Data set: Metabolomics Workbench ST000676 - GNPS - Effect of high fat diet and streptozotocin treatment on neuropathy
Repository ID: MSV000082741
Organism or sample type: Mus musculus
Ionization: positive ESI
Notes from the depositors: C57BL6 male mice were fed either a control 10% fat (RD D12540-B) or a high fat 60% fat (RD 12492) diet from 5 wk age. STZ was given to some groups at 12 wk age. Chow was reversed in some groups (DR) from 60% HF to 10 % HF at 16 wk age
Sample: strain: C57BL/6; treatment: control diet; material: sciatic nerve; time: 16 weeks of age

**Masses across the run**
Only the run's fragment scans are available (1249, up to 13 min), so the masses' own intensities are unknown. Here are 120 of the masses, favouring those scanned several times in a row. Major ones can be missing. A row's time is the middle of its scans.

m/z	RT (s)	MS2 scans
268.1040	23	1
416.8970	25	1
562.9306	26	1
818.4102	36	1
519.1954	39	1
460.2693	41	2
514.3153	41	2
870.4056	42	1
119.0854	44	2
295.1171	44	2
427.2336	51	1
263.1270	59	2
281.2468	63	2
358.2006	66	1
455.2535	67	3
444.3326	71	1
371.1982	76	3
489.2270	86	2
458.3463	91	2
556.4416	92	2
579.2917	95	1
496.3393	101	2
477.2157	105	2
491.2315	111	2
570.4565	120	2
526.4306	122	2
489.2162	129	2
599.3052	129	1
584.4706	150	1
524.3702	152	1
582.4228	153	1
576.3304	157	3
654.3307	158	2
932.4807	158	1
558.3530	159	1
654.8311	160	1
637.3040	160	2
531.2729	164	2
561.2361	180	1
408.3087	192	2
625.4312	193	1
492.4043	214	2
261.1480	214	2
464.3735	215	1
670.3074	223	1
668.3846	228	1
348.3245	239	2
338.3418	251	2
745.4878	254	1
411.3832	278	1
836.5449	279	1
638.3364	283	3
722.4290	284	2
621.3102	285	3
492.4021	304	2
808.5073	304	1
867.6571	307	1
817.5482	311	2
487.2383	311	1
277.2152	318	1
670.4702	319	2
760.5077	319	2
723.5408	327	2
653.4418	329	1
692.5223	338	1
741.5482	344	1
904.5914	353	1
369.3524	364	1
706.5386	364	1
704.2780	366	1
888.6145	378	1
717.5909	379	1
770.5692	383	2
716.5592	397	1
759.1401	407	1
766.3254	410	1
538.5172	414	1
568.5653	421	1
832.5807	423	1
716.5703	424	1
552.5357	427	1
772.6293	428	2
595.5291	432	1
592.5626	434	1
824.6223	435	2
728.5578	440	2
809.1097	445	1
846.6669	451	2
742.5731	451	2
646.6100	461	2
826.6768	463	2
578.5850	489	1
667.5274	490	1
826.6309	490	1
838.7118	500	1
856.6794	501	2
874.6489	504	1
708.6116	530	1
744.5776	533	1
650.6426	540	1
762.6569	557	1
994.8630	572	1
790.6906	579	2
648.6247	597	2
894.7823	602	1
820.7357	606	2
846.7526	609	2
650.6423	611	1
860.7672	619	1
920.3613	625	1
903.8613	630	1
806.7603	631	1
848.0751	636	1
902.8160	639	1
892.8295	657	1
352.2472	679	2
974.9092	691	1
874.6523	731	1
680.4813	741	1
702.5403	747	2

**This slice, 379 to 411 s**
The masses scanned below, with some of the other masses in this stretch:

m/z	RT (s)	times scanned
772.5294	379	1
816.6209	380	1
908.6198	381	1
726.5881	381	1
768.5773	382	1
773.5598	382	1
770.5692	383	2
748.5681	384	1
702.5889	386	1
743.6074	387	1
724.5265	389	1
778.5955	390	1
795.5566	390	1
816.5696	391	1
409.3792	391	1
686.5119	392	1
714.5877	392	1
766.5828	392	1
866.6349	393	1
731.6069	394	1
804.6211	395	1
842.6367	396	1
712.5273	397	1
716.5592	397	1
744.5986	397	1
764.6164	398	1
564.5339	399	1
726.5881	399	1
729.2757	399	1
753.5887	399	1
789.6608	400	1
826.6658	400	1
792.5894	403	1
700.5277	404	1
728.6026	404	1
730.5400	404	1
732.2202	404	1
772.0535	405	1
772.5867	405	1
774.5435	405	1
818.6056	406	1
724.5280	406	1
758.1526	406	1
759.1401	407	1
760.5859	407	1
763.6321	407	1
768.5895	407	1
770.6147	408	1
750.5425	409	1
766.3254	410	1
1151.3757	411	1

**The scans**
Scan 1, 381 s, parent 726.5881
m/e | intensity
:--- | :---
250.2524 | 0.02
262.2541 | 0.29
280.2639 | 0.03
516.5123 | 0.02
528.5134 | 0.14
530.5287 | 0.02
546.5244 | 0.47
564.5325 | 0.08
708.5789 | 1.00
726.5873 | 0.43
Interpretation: A weak lead: HexCer 36:2;O2, C42H79NO8, [M+H]+.
Peak formulas, by exact mass:
- m/z 262.2541 C18H32N+
- m/z 528.5134 C36H66NO+
- m/z 546.5244 C36H68NO2+
- m/z 564.5325 C36H70NO3+
- m/z 708.5789 C42H78NO7+ loss of H2O
- m/z 726.5873 C42H80NO8+ (precursor)

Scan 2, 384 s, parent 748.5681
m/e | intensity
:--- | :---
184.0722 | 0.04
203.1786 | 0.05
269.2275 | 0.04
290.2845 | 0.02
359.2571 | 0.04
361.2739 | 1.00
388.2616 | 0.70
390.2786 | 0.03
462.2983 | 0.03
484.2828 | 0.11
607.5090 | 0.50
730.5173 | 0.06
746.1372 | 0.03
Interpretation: Comes out with scan 1, and together they fit one molecule, C42H79NO8, as [M+H]+ there and [M+Na]+ here. From this scan alone: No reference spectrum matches. Candidate ion formulas, none certain: C51H74NO3+, score 0.09.

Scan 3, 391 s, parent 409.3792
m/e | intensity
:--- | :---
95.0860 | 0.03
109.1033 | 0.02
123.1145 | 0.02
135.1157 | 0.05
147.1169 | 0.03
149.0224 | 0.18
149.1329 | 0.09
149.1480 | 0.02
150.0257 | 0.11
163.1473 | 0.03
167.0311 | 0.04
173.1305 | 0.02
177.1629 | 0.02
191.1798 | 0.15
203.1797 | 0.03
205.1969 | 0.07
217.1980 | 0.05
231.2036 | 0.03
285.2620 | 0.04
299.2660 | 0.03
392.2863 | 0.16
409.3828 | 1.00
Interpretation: Tentative composition C30H49+. A better scan would help confirm this.

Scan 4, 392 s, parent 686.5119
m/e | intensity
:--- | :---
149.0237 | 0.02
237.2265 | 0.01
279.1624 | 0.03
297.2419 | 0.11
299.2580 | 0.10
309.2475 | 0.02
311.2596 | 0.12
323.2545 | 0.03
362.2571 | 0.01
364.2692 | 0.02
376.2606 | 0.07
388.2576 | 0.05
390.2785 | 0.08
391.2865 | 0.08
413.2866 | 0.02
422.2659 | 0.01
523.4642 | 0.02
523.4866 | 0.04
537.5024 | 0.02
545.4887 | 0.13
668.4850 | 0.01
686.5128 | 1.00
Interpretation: Likely formula C38H72NO7P ([M+H]+, ion C38H73NO7P+). Likely class: Glycerophospholipids.
Peak formulas, by exact mass:
- m/z 149.0237 C8H5O3+
- m/z 279.1624 C19H21NO+•
- m/z 297.2419 C18H33O3+
- m/z 299.2580 C18H35O3+
- m/z 311.2596 C19H35O3+
- m/z 390.2785 C20H41NO4P+
- m/z 391.2865 C24H39O4+
- m/z 422.2659 C20H41NO6P+
- m/z 523.4866 C37H63O+
- m/z 545.4887 C36H65O3+
- m/z 686.5128 C38H73NO7P+ (precursor)

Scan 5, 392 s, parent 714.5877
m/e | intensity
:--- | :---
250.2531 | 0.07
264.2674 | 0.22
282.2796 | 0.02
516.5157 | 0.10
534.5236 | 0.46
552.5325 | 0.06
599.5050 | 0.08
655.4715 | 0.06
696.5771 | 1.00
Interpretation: Likely formula C41H79NO8 ([M+H]+, ion C41H80NO8+). Likely class: Sphingolipids.
Peak formulas, by exact mass:
- m/z 250.2531 C17H32N+
- m/z 264.2674 C18H34N+
- m/z 516.5157 C35H66NO+
- m/z 534.5236 C35H68NO2+
- m/z 552.5325 C35H70NO3+
- m/z 599.5050 C39H67O4+
- m/z 696.5771 C41H78NO7+ loss of H2O

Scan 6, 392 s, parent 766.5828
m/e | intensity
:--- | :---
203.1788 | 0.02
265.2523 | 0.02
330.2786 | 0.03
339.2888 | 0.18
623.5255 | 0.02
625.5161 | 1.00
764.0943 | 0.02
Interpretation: A weak lead: HexCer 36:1;O3, C42H81NO9, [M+Na]+. This ion alone may not settle the call.

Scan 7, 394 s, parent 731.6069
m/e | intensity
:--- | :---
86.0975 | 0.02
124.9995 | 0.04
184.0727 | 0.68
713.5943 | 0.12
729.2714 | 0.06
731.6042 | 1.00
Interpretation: Lipid: SM 36:1;O2 (C41H83N2O6P, [M+H]+).
Peak formulas, by exact mass:
- m/z 124.9995 C2H6O4P+
- m/z 184.0727 C5H15NO4P+
- m/z 713.5943 C41H82N2O5P+ loss of H2O
- m/z 731.6042 C41H84N2O6P+ (precursor)

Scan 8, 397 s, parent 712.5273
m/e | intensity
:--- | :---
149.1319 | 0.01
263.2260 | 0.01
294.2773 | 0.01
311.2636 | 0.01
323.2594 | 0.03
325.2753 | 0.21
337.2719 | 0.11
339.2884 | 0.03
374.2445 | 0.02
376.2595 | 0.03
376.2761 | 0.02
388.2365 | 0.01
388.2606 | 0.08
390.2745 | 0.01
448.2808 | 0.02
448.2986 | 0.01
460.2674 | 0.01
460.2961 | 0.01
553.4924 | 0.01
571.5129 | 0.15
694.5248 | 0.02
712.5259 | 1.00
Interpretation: Likely formula C40H74NO7P ([M+H]+, ion C40H75NO7P+). Likely class: Glycerophospholipids.
Peak formulas, by exact mass:
- m/z 323.2594 C20H35O3+
- m/z 325.2753 C20H37O3+
- m/z 337.2719 C21H37O3+
- m/z 339.2884 C21H39O3+
- m/z 376.2595 C19H39NO4P+
- m/z 448.2808 C22H43NO6P+
- m/z 712.5259 C40H75NO7P+ (precursor)

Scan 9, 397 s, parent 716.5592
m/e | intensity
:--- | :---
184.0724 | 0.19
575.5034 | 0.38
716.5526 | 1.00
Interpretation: ether phosphatidylcholine; PC O-32:2; C40H78NO7P; [M+H]+.
Peak formulas, by exact mass:
- m/z 184.0724 C5H15NO4P+
- m/z 575.5034 C37H67O4+
- m/z 716.5526 C40H79NO7P+ (precursor)

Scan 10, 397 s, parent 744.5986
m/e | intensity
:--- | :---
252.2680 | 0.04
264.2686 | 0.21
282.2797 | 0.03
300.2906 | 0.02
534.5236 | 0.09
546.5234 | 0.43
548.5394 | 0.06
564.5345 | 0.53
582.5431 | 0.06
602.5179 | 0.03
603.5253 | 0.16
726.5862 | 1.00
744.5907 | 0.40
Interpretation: A weak lead: HexCer 36:1;O3, C42H81NO9, [M+H]+.
Peak formulas, by exact mass:
- m/z 252.2680 C17H34N+
- m/z 264.2686 C18H34N+
- m/z 534.5236 C35H68NO2+
- m/z 546.5234 C36H68NO2+
- m/z 548.5394 C36H70NO2+
- m/z 564.5345 C36H70NO3+
- m/z 582.5431 C36H72NO4+
- m/z 726.5862 C42H80NO8+ loss of H2O
- m/z 744.5907 C42H82NO9+ (precursor)

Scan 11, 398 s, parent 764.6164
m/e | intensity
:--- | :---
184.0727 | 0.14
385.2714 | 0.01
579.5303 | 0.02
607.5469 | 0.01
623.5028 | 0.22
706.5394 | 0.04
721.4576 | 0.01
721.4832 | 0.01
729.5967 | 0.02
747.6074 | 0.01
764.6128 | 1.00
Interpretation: A weak lead: PC O-34:0;O, C42H86NO8P, [M+H]+.
Peak formulas, by exact mass:
- m/z 184.0727 C5H15NO4P+
- m/z 579.5303 C37H71O4+
- m/z 623.5028 C34H72O7P+
- m/z 706.5394 C38H77NO8P+ loss of C4H10
- m/z 764.6128 C42H87NO8P+ (precursor)

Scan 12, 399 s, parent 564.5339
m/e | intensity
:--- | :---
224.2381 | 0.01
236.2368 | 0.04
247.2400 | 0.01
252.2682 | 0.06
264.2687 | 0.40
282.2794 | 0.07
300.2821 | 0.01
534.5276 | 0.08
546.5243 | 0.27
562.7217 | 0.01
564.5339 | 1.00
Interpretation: The fragments point to ceramide: Cer 18:1;O2/18:1, C36H69NO3, [M+H]+. Double-bond positions are not determined.
Peak formulas, by exact mass:
- m/z 236.2368 C16H30N+
- m/z 252.2682 C17H34N+
- m/z 264.2687 C18H34N+
- m/z 282.2794 C18H36NO+
- m/z 534.5276 C35H68NO2+ loss of CH2O
- m/z 546.5243 C36H68NO2+ loss of H2O
- m/z 564.5339 C36H70NO3+ (precursor)

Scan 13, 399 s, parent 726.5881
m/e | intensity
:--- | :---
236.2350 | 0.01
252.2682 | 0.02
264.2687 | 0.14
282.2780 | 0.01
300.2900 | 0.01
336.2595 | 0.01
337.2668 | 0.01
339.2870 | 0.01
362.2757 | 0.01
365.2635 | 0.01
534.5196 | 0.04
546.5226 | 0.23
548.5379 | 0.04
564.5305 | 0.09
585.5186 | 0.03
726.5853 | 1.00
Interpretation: Comes out with scan 10, and together they fit one molecule, C42H81NO9, as [M+H]+ there and [M+H-H2O]+ here. Going by this scan only: hexosylceramide; HexCer 18:1;O2/18:1; C42H79NO8; [M+H]+.
Peak formulas, by exact mass:
- m/z 252.2682 C17H34N+
- m/z 264.2687 C18H34N+
- m/z 282.2780 C18H36NO+
- m/z 300.2900 C18H38NO2+
- m/z 546.5226 C36H68NO2+
- m/z 548.5379 C36H70NO2+
- m/z 564.5305 C36H70NO3+
- m/z 726.5853 C42H80NO8+ (precursor)

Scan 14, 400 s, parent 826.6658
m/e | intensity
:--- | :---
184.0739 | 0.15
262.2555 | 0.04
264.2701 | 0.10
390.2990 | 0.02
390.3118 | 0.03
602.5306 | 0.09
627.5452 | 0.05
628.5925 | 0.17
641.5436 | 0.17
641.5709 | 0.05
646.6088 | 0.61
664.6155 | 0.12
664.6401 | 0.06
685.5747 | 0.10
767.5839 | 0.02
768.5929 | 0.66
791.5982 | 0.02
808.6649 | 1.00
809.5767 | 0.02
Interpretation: Tentative composition C48H93NO7P+.
Peak formulas, by exact mass:
- m/z 184.0739 C5H15NO4P+
- m/z 264.2701 C18H34N+
- m/z 627.5452 C38H76O4P+
- m/z 664.6401 C46H82NO+
- m/z 768.5929 C44H83NO7P+ loss of C4H10

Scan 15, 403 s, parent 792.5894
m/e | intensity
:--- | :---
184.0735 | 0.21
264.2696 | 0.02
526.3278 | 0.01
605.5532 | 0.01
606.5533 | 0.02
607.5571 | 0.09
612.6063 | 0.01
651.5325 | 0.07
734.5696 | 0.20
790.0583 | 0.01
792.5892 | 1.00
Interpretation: Level 3: PC O-38:6 | C46H82NO7P | [M+H]+.
Peak formulas, by exact mass:
- m/z 184.0735 C5H15NO4P+
- m/z 264.2696 C18H34N+
- m/z 606.5533 C35H77NO4P+
- m/z 612.6063 C42H78NO+
- m/z 792.5892 C46H83NO7P+ (precursor)

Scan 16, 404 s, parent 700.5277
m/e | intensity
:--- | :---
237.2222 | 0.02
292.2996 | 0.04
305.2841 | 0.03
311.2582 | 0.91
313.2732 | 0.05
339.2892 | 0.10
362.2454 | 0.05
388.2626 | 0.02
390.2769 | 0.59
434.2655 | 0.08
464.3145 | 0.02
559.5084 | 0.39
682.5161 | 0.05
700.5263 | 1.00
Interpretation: Likely formula C39H74NO7P ([M+H]+, ion C39H75NO7P+). Likely class: Glycerophospholipids.
Peak formulas, by exact mass:
- m/z 292.2996 C20H38N+
- m/z 311.2582 C19H35O3+
- m/z 313.2732 C19H37O3+
- m/z 339.2892 C21H39O3+
- m/z 390.2769 C20H41NO4P+
- m/z 434.2655 C21H41NO6P+
- m/z 559.5084 C37H67O3+
- m/z 682.5161 C39H73NO6P+ loss of H2O
- m/z 700.5263 C39H75NO7P+ (precursor)

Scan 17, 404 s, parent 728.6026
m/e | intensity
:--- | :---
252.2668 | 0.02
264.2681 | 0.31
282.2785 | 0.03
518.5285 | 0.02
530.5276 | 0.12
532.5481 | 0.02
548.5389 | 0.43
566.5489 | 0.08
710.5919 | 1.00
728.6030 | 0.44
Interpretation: hexosylceramide; HexCer 18:1;O2/18:0; C42H81NO8; [M+H]+. Double-bond positions are not determined.
Peak formulas, by exact mass:
- m/z 264.2681 C18H34N+
- m/z 530.5276 C36H68NO+
- m/z 548.5389 C36H70NO2+
- m/z 566.5489 C36H72NO3+
- m/z 710.5919 C42H80NO7+ loss of H2O
- m/z 728.6030 C42H82NO8+ (precursor)

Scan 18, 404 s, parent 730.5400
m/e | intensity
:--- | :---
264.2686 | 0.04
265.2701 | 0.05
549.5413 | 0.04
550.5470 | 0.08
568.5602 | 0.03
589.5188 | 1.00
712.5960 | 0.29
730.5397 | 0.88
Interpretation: PE 35:2, C40H76NO8P, [M+H]+; phosphatidylethanolamine by its class-specific fragments. Sum composition; the individual chains are not resolved.
Peak formulas, by exact mass:
- m/z 264.2686 C18H34N+
- m/z 589.5188 C38H69O4+
- m/z 730.5397 C40H77NO8P+ (precursor)

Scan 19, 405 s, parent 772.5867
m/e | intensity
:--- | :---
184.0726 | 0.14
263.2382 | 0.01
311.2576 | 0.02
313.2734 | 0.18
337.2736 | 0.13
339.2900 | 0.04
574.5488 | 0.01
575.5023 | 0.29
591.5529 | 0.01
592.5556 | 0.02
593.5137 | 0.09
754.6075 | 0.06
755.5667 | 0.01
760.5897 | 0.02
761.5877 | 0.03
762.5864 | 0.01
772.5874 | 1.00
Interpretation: Tentative composition C43H83NO8P+. A better scan would help confirm this.
Peak formulas, by exact mass:
- m/z 184.0726 C5H15NO4P+
- m/z 263.2382 C18H31O+
- m/z 311.2576 C19H35O3+
- m/z 313.2734 C19H37O3+
- m/z 337.2736 C21H37O3+
- m/z 339.2900 C21H39O3+
- m/z 575.5023 C37H67O4+
- m/z 593.5137 C37H69O5+
- m/z 772.5874 C43H83NO8P+ (precursor)

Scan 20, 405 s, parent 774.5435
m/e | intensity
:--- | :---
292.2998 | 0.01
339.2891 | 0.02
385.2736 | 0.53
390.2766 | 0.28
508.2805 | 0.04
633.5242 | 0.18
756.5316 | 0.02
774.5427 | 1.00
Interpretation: Likely formula C45H76NO7P ([M+H]+, ion C45H77NO7P+). Likely class: Glycerophospholipids.
Peak formulas, by exact mass:
- m/z 508.2805 C27H43NO6P+
- m/z 633.5242 C43H69O3+
- m/z 756.5316 C45H75NO6P+ loss of H2O
- m/z 774.5427 C45H77NO7P+ (precursor)

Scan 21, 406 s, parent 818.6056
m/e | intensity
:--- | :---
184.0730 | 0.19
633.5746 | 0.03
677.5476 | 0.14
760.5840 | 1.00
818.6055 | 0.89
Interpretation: Tentative composition C48H85NO7P+.

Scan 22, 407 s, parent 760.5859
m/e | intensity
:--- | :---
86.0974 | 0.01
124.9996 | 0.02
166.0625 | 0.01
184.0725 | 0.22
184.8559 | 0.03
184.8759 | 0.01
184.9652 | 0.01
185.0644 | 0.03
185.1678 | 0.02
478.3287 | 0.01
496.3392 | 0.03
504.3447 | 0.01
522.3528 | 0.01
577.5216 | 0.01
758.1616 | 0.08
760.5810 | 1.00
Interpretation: Fragments are those of a phosphatidylcholine. Mass fits PC 34:1, C42H82NO8P, as [M+H]+. Only the total of carbons and double bonds is known.
Peak formulas, by exact mass:
- m/z 86.0974 C5H12N+
- m/z 124.9996 C2H6O4P+
- m/z 184.0725 C5H15NO4P+
- m/z 496.3392 C24H51NO7P+
- m/z 504.3447 C26H51NO6P+
- m/z 760.5810 C42H83NO8P+ (precursor)

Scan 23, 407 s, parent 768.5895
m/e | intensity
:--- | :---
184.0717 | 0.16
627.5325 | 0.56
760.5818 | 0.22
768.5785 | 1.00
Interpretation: Tentative composition C44H83NO7P+.
Peak formulas, by exact mass:
- m/z 627.5325 C41H71O4+

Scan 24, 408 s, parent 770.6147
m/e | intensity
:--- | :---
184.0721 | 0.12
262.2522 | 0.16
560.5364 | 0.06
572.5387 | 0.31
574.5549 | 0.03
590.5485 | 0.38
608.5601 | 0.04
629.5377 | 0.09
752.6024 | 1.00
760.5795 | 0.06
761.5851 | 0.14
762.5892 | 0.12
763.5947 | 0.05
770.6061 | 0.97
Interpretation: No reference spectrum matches. No confident formula. Neutral losses: H2O to 752.6024, C6H12O6 to 590.5485.

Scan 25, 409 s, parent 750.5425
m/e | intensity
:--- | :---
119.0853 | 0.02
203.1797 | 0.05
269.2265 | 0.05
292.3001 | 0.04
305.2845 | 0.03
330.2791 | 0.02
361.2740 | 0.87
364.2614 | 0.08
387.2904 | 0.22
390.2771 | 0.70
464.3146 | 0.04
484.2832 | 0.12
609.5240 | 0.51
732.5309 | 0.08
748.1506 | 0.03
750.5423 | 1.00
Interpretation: Likely formula C43H76NO7P ([M+H]+, ion C43H77NO7P+). Likely class: Glycerophospholipids.
Peak formulas, by exact mass:
- m/z 203.1797 C15H23+
- m/z 269.2265 C20H29+
- m/z 292.3001 C20H38N+
- m/z 361.2740 C23H37O3+
- m/z 387.2904 C25H39O3+
- m/z 464.3146 C23H47NO6P+
- m/z 484.2832 C25H43NO6P+
- m/z 609.5240 C41H69O3+
- m/z 732.5309 C43H75NO6P+ loss of H2O
- m/z 750.5423 C43H77NO7P+ (precursor)

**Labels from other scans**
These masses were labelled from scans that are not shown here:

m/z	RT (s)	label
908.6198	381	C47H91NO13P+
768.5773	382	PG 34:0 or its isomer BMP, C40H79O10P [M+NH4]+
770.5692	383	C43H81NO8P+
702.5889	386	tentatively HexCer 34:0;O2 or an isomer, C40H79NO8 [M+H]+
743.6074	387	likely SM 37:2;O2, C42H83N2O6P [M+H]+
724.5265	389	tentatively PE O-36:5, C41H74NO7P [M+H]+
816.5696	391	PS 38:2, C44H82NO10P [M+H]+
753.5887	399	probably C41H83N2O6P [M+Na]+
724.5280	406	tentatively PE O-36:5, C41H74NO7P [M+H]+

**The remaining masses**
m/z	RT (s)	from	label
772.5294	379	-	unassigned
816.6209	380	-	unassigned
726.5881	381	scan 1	tentatively HexCer 36:2;O2, C42H79NO8 [M+H]+
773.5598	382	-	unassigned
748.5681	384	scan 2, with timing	probably [M+Na]+ of the molecule that gives 726.5881 (tentatively HexCer 36:2;O2)
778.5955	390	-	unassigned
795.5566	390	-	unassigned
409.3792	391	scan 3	tentatively C30H49+
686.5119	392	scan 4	probably C38H72NO7P [M+H]+
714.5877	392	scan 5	probably C41H79NO8 [M+H]+
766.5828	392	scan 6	tentatively HexCer 36:1;O3, C42H81NO9 [M+Na]+
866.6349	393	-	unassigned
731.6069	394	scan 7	SM 36:1;O2, C41H83N2O6P [M+H]+
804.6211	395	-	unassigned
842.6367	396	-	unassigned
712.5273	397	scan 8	probably C40H74NO7P [M+H]+
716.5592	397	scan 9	PC O-32:2, C40H78NO7P [M+H]+
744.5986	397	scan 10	tentatively HexCer 36:1;O3, C42H81NO9 [M+H]+
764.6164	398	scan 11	tentatively PC O-34:0;O, C42H86NO8P [M+H]+
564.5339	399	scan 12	Cer 18:1;O2/18:1, C36H69NO3 [M+H]+
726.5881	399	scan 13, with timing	HexCer 18:1;O2/18:1, C42H79NO8 [M+H]+, though it may just be [M+H-H2O]+ of the molecule that gives 744.5986 (tentatively HexCer 36:1;O3)
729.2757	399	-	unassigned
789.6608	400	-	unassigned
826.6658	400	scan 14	tentatively C48H93NO7P+
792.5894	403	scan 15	PC O-38:6, C46H82NO7P [M+H]+
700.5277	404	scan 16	probably C39H74NO7P [M+H]+
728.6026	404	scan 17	HexCer 18:1;O2/18:0, C42H81NO8 [M+H]+
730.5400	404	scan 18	PE 35:2, C40H76NO8P [M+H]+
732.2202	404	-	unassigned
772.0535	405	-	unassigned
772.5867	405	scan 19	tentatively C43H83NO8P+
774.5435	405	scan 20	probably C45H76NO7P [M+H]+
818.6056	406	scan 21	tentatively C48H85NO7P+
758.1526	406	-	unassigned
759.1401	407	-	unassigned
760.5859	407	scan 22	PC 34:1, C42H82NO8P [M+H]+
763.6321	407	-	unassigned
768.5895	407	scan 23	tentatively C44H83NO7P+
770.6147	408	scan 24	unassigned
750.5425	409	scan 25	probably C43H76NO7P [M+H]+
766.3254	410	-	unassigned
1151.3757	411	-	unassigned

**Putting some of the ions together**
- At 381 s, 2 masses probably come from one molecule, tentatively HexCer 36:2;O2 (C42H79NO8): 726.5881 [M+H]+ and 748.5681 [M+Na]+.